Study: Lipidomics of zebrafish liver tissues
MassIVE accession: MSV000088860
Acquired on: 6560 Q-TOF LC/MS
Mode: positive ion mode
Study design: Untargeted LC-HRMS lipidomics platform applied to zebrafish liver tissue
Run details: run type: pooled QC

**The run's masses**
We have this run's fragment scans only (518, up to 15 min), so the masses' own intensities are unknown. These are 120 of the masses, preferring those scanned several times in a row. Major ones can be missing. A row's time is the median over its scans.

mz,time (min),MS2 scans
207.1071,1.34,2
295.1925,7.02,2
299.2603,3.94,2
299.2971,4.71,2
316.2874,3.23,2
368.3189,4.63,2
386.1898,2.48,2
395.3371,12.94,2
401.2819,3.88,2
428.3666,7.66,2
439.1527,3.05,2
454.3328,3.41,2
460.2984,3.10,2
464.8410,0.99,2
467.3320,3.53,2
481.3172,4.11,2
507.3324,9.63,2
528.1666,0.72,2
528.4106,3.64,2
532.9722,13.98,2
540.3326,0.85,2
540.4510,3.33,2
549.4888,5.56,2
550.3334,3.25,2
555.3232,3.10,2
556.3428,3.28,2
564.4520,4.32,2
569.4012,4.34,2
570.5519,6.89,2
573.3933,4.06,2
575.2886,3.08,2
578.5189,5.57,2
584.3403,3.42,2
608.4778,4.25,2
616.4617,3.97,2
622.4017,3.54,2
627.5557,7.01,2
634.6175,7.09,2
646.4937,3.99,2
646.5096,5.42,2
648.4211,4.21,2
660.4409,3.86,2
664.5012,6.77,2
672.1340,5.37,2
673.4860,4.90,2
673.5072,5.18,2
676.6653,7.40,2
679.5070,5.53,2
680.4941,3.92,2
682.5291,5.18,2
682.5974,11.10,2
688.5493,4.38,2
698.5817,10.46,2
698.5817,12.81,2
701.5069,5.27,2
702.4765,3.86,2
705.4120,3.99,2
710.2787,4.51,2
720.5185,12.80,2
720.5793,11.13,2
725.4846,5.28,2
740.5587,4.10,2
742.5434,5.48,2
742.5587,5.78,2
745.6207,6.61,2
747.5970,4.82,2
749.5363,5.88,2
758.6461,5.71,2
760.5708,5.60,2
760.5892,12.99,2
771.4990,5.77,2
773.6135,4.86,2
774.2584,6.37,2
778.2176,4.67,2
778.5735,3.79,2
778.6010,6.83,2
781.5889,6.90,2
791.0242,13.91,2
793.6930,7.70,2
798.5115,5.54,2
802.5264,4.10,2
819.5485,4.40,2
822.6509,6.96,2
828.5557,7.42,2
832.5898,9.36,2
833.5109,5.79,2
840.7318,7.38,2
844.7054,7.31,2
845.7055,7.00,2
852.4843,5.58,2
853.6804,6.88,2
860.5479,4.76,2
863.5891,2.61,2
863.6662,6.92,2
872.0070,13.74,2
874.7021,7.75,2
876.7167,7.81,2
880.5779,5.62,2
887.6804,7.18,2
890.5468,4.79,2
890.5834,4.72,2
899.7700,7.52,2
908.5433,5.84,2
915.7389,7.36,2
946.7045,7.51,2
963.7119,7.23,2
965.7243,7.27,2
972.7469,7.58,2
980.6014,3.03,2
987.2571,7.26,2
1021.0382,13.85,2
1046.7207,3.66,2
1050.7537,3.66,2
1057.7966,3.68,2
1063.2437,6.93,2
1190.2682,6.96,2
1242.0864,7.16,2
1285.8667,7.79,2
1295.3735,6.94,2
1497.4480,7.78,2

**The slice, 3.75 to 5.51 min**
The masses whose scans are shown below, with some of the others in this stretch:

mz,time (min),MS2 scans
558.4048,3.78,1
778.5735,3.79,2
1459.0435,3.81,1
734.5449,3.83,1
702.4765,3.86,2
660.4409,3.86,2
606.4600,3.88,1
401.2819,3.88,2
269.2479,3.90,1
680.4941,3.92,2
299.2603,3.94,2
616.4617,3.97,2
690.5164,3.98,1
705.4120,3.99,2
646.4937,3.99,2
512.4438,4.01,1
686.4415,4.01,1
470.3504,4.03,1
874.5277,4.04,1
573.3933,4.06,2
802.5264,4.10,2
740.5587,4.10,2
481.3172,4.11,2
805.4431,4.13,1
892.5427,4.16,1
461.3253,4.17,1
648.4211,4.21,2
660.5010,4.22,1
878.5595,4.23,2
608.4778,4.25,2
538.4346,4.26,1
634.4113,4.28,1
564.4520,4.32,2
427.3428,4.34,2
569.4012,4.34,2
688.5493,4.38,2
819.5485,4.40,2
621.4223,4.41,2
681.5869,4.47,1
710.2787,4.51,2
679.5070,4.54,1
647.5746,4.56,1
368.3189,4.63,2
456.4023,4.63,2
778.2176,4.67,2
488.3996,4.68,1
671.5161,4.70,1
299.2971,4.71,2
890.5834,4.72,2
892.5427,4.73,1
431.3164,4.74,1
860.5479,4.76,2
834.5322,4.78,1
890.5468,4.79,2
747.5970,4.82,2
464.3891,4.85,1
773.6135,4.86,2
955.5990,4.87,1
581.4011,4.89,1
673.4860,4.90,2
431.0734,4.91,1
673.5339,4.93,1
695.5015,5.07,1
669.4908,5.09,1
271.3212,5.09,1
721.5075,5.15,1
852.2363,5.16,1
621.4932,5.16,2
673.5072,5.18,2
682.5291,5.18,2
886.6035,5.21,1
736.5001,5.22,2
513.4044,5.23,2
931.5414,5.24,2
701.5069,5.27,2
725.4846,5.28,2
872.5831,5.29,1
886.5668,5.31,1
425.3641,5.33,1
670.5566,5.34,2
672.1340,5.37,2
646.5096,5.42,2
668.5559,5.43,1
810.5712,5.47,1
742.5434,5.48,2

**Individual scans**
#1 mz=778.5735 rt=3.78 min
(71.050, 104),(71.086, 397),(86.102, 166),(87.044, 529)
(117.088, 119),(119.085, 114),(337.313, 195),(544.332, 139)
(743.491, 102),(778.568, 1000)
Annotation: By mass alone: 119.085 C9H11+, 87.044 C4H7O2+, 71.086 C5H11+, 71.050 C4H7O+.

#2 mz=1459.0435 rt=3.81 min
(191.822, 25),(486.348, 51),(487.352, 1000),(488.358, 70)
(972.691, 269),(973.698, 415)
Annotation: Tentatively CCCCCC=CCC=CCCCCCCCC(=O)OCCOCCOCCOCCOCCOCCOCCOCCOCCOCCO or a related isomer (C38H72O12, [2M+NH4]+). This ion alone may not settle the call. Estimated probability 0.54.

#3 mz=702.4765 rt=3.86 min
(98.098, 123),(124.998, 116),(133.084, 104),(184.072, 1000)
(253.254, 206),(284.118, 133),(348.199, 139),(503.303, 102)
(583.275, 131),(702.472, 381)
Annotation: Likely formula C37H70NO10P ([M+H-H2O]+, ion C37H69NO9P+). Estimated probability 0.74. Class: Glycerophospholipids.

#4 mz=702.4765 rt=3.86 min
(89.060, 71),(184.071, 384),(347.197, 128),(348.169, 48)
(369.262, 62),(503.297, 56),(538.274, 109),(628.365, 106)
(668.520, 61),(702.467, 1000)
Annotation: Assigned product ions: 369.262 C21H37O5+, 347.197 C17H32O5P+. Tentative composition C37H69NO9P+.

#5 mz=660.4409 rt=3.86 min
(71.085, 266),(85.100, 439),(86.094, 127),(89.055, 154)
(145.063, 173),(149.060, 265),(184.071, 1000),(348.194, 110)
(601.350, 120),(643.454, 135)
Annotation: By mass alone: 85.100 C6H13+, 71.085 C5H11+.

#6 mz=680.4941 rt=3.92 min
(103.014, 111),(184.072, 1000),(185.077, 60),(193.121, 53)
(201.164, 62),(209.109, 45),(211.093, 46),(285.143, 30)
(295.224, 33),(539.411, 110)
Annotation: Assigned ions: 201.164 C15H21+, 184.072 C5H15NO4P+. Tentative composition C35H71NO9P+. Estimated probability 0.74.

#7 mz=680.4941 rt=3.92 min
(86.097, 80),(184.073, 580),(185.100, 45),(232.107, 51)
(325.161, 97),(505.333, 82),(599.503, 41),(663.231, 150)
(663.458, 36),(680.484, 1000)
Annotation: Peaks explained: 663.458 C35H68O9P+, 184.073 C5H15NO4P+, 86.097 C5H12N+. Tentatively the lipid PC O-27:1;O2 (C35H71NO9P, [M]+). Estimated probability 0.69.

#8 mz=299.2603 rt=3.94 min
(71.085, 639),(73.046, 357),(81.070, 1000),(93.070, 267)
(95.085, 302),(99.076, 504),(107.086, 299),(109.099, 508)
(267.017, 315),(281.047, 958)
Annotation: Peaks explained: 95.085 C7H11+, 81.070 C6H9+, 71.085 C5H11+. Likely formula C18H34O3 ([M+H]+, ion C18H35O3+).

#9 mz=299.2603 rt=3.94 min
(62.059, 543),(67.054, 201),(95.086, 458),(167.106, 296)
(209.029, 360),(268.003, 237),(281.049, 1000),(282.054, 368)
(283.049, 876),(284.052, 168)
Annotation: Fragments: 95.086 C7H11+, 67.054 C5H7+. Tentative composition C18H35O3+.

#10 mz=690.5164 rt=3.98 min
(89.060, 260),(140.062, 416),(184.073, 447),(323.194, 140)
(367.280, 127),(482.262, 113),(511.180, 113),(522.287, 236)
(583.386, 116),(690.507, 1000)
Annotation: [M+H]+ of PC 29:1, C37H72NO8P (rule-based lipid annotation).

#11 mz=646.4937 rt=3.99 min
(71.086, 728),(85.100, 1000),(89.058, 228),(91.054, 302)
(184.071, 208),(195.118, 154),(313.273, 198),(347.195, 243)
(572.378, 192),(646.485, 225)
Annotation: By mass alone: 91.054 C7H7+, 85.100 C6H13+, 71.086 C5H11+.

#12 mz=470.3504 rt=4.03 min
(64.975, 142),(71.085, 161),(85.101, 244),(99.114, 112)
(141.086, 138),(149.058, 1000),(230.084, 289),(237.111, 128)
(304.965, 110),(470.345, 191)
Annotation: By mass alone: 85.101 C6H13+, 71.085 C5H11+.

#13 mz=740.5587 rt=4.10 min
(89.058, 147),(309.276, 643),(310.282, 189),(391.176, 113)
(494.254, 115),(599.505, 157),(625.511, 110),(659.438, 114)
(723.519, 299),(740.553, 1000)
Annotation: The ion is C38H78NO12+. This scan alone may not settle the call.

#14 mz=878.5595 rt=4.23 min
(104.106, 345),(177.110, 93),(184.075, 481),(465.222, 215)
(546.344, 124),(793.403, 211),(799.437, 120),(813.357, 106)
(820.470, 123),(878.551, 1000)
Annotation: Assigned ions: 184.075 C12H10NO+, 104.106 C5H14NO+. Tentative composition C48H81NO11P+. Estimated probability 0.69.

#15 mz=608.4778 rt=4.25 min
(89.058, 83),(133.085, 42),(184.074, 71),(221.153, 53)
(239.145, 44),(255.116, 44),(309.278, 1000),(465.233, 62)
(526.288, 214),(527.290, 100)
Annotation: Likely formula C32H62O9 ([M+NH4]+, ion C32H66NO9+). Estimated probability 0.92. Class: Fatty Acyls. This scan alone may not settle the call.
Possible structures for C32H62O9 [M+NH4]+ (probability): CCCCCCCCC=CCCCCCCCC(=O)OCCOCCOCCOCCOCCOCCOCCO (in silico) 0.15; none of these 0.85

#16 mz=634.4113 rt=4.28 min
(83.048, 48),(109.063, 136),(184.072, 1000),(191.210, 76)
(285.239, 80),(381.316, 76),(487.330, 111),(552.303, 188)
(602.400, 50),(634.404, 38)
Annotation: Assigned product ions: 487.330 C30H48O3P+, 184.072 C5H15NO4P+. Probably PS 26:0, C32H62NO10P, as [M+H-H2O]+. Estimated probability 0.75.

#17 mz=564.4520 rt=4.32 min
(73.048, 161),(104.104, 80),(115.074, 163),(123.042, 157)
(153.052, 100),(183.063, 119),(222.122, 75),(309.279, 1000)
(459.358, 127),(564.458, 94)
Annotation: Tentative composition C30H62NO8+. This scan alone may not settle the call. Estimated probability 0.79.

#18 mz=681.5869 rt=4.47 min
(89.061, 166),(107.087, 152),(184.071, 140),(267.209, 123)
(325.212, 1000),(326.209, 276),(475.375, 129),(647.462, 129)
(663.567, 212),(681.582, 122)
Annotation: Unassigned.

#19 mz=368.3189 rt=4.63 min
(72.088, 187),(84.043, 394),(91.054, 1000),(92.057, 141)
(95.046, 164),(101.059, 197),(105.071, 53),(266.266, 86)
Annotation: Tentative composition C22H42NO3+. Estimated probability 0.65.

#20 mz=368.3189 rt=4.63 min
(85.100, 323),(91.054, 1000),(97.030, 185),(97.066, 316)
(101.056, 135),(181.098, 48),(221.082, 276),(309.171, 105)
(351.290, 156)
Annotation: Fragments: 351.290 C22H39O3+, 91.054 C7H7+, 85.100 C6H13+. The ion is C22H42NO3+. Estimated probability 0.93.

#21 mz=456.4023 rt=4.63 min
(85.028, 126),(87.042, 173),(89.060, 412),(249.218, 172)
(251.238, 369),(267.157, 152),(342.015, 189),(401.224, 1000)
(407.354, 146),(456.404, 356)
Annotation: By mass alone: 89.060 C4H9O2+, 85.028 C4H5O2+.

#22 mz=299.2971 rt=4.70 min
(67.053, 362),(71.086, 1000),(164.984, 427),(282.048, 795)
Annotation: Likely formula C19H38O2 ([M+H]+, ion C19H39O2+).

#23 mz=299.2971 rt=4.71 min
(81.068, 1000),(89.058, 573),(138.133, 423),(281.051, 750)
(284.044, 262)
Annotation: Tentative composition C19H39O2+.

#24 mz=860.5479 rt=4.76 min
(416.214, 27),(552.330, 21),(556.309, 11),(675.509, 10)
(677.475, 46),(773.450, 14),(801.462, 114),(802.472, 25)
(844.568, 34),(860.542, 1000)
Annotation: Likely formula C46H80NO10P ([M+Na]+, ion C46H80NNaO10P+). Estimated probability 0.74. Class: Glycerophospholipids.

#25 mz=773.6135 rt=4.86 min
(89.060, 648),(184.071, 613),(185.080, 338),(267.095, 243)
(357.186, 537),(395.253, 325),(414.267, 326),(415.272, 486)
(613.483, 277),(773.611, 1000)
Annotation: By mass alone: 89.060 C4H9O2+.

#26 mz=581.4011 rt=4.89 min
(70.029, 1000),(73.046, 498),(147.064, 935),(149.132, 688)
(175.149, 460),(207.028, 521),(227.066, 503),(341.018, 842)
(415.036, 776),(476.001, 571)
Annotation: By mass alone: 149.132 C11H17+, 70.029 C3H4NO+.

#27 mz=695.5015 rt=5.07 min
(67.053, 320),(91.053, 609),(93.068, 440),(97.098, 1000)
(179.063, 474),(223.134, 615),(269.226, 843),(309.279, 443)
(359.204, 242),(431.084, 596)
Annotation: By mass alone: 91.053 C7H7+.

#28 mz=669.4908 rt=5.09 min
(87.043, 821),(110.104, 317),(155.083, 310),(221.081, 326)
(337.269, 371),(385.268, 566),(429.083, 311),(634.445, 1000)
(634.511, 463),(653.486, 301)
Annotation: Losses from the precursor: H2O + NH3 to 634.445. By mass alone: 87.043 C4H7O2+.

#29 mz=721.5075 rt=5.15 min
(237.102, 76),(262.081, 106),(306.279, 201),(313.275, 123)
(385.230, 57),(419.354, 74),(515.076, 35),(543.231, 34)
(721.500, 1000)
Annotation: Assigned product ions: 419.354 C27H47O3+, 313.275 C19H37O3+. Tentative composition C38H74O10P+. Estimated probability 0.69.

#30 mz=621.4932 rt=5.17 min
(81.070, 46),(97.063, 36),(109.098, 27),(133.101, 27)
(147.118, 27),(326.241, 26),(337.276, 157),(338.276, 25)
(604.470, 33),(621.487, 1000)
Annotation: By mass alone: 133.101 C10H13+, 81.070 C6H9+.

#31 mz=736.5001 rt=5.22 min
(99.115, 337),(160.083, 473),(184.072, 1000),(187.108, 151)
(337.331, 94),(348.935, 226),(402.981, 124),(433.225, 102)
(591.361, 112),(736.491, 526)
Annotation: The ion is best explained as C41H71NO8P+.

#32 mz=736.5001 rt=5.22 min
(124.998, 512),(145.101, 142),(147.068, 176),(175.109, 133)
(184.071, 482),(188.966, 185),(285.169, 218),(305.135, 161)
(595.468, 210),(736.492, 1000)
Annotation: Fragment formulas: 305.135 C10H26O8P+, 285.169 C15H25O5+, 145.101 C11H13+. Level 3: PE 36:6 | C41H70NO8P | [M+H]+.

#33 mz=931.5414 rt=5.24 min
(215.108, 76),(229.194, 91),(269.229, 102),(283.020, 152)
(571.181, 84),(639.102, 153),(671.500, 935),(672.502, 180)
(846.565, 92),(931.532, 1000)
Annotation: Likely formula C49H81O13P ([M+Na]+, ion C49H81NaO13P+). Estimated probability 0.76.

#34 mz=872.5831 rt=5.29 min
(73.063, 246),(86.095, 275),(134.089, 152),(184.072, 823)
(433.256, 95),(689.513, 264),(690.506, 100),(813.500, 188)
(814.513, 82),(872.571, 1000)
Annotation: Tentative composition C48H84NNaO9P+. This ion alone may not settle the call. Estimated probability 0.71.

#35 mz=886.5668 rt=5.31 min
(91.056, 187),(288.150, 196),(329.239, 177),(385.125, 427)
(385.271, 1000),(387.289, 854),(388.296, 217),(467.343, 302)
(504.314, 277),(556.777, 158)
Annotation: Fragment formulas: 388.296 C21H43NO3P+, 387.289 C25H39O3+, 385.125 C14H26O10P+. The ion is C50H81NO10P+. Estimated probability 0.98. Class: Glycerophospholipids.

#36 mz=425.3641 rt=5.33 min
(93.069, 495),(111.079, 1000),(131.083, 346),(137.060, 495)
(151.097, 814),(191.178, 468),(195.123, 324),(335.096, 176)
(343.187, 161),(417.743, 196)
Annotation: Formula candidates: C24H50NaO4+, score 0.18.

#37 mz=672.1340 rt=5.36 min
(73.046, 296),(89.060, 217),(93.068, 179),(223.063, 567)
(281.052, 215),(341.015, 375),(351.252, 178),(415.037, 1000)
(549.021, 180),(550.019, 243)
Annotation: By mass alone: 89.060 C4H9O2+.

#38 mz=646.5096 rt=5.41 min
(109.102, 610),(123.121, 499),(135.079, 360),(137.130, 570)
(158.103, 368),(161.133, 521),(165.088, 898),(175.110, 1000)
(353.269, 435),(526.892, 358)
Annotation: By mass alone: 161.133 C12H17+, 109.102 C8H13+.

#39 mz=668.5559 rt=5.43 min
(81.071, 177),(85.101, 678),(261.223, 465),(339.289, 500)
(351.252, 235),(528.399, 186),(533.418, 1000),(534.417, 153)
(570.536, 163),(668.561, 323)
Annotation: By mass alone: 85.101 C6H13+, 81.071 C6H9+.

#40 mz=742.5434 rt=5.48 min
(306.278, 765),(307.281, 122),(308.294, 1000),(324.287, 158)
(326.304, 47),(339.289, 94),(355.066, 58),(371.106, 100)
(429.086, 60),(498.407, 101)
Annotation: Assigned product ions: 498.407 C29H57NO3P+, 339.289 C21H39O3+, 326.304 C20H40NO2+, 324.287 C20H38NO2+, 308.294 C20H38NO+, 306.278 C20H36NO+. Likely formula C41H76NO8P ([M+H]+, ion C41H77NO8P+). Estimated probability 0.72. Class: Glycerophospholipids.

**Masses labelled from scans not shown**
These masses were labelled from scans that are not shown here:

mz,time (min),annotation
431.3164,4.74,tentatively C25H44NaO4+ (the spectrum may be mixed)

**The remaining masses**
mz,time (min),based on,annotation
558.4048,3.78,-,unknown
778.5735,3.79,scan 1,unknown
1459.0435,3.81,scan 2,"tentatively CCCCCC=CCC=CCCCCCCCC(=O)OCCOCCOCCOCCOCCOCCOCCOCCOCCOCCO or an isomer, C38H72O12 [2M+NH4]+, usually a lab contaminant"
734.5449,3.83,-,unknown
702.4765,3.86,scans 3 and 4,probably C37H70NO10P [M+H-H2O]+
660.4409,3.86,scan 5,unknown
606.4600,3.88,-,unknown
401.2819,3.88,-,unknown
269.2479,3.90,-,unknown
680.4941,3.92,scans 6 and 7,"tentatively PC O-27:1;O2, C35H71NO9P [M]+"
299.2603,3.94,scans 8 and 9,probably C18H34O3 [M+H]+
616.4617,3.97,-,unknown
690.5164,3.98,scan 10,"PC 29:1, C37H72NO8P [M+H]+"
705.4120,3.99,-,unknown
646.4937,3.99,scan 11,unknown
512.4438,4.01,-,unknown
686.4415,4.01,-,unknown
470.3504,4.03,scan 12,unknown
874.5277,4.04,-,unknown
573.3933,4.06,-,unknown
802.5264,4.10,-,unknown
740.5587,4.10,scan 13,probably C38H78NO12+
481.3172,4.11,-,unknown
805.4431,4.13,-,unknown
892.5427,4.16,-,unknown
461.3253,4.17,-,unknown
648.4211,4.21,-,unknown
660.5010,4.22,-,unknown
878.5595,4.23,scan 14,tentatively C48H81NO11P+
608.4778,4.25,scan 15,probably C32H62O9 [M+NH4]+
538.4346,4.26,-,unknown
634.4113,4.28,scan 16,"likely PS 26:0, C32H62NO10P [M+H-H2O]+"
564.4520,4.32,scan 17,tentatively C30H62NO8+
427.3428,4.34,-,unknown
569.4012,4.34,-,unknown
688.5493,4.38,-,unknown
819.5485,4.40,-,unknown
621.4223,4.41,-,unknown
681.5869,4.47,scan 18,unknown
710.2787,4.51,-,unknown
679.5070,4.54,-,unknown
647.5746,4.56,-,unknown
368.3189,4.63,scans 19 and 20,tentatively C22H42NO3+
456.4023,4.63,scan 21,unknown
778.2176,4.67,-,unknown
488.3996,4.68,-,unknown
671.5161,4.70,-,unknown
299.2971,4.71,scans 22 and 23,probably C19H38O2 [M+H]+
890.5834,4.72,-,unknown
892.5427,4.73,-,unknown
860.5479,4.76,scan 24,probably C46H80NO10P [M+Na]+
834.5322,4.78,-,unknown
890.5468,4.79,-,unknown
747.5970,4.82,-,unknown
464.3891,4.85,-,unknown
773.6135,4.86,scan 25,unknown
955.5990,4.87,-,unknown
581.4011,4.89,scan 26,unknown
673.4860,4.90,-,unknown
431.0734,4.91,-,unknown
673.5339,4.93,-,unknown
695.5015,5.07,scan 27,unknown
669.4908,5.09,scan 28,unknown
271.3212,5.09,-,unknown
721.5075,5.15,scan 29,tentatively C38H74O10P+
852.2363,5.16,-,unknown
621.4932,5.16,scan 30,unknown
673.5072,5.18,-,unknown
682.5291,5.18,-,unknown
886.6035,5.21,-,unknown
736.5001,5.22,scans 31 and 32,"PE 36:6, C41H70NO8P [M+H]+"
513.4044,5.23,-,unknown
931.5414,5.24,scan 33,probably C49H81O13P [M+Na]+
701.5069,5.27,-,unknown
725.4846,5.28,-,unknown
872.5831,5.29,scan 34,tentatively C48H84NNaO9P+
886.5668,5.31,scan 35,C50H81NO10P+
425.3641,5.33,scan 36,unknown
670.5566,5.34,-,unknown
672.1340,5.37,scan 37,unknown
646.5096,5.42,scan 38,unknown
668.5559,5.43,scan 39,unknown
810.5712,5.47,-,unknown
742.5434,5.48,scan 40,probably C41H76NO8P [M+H]+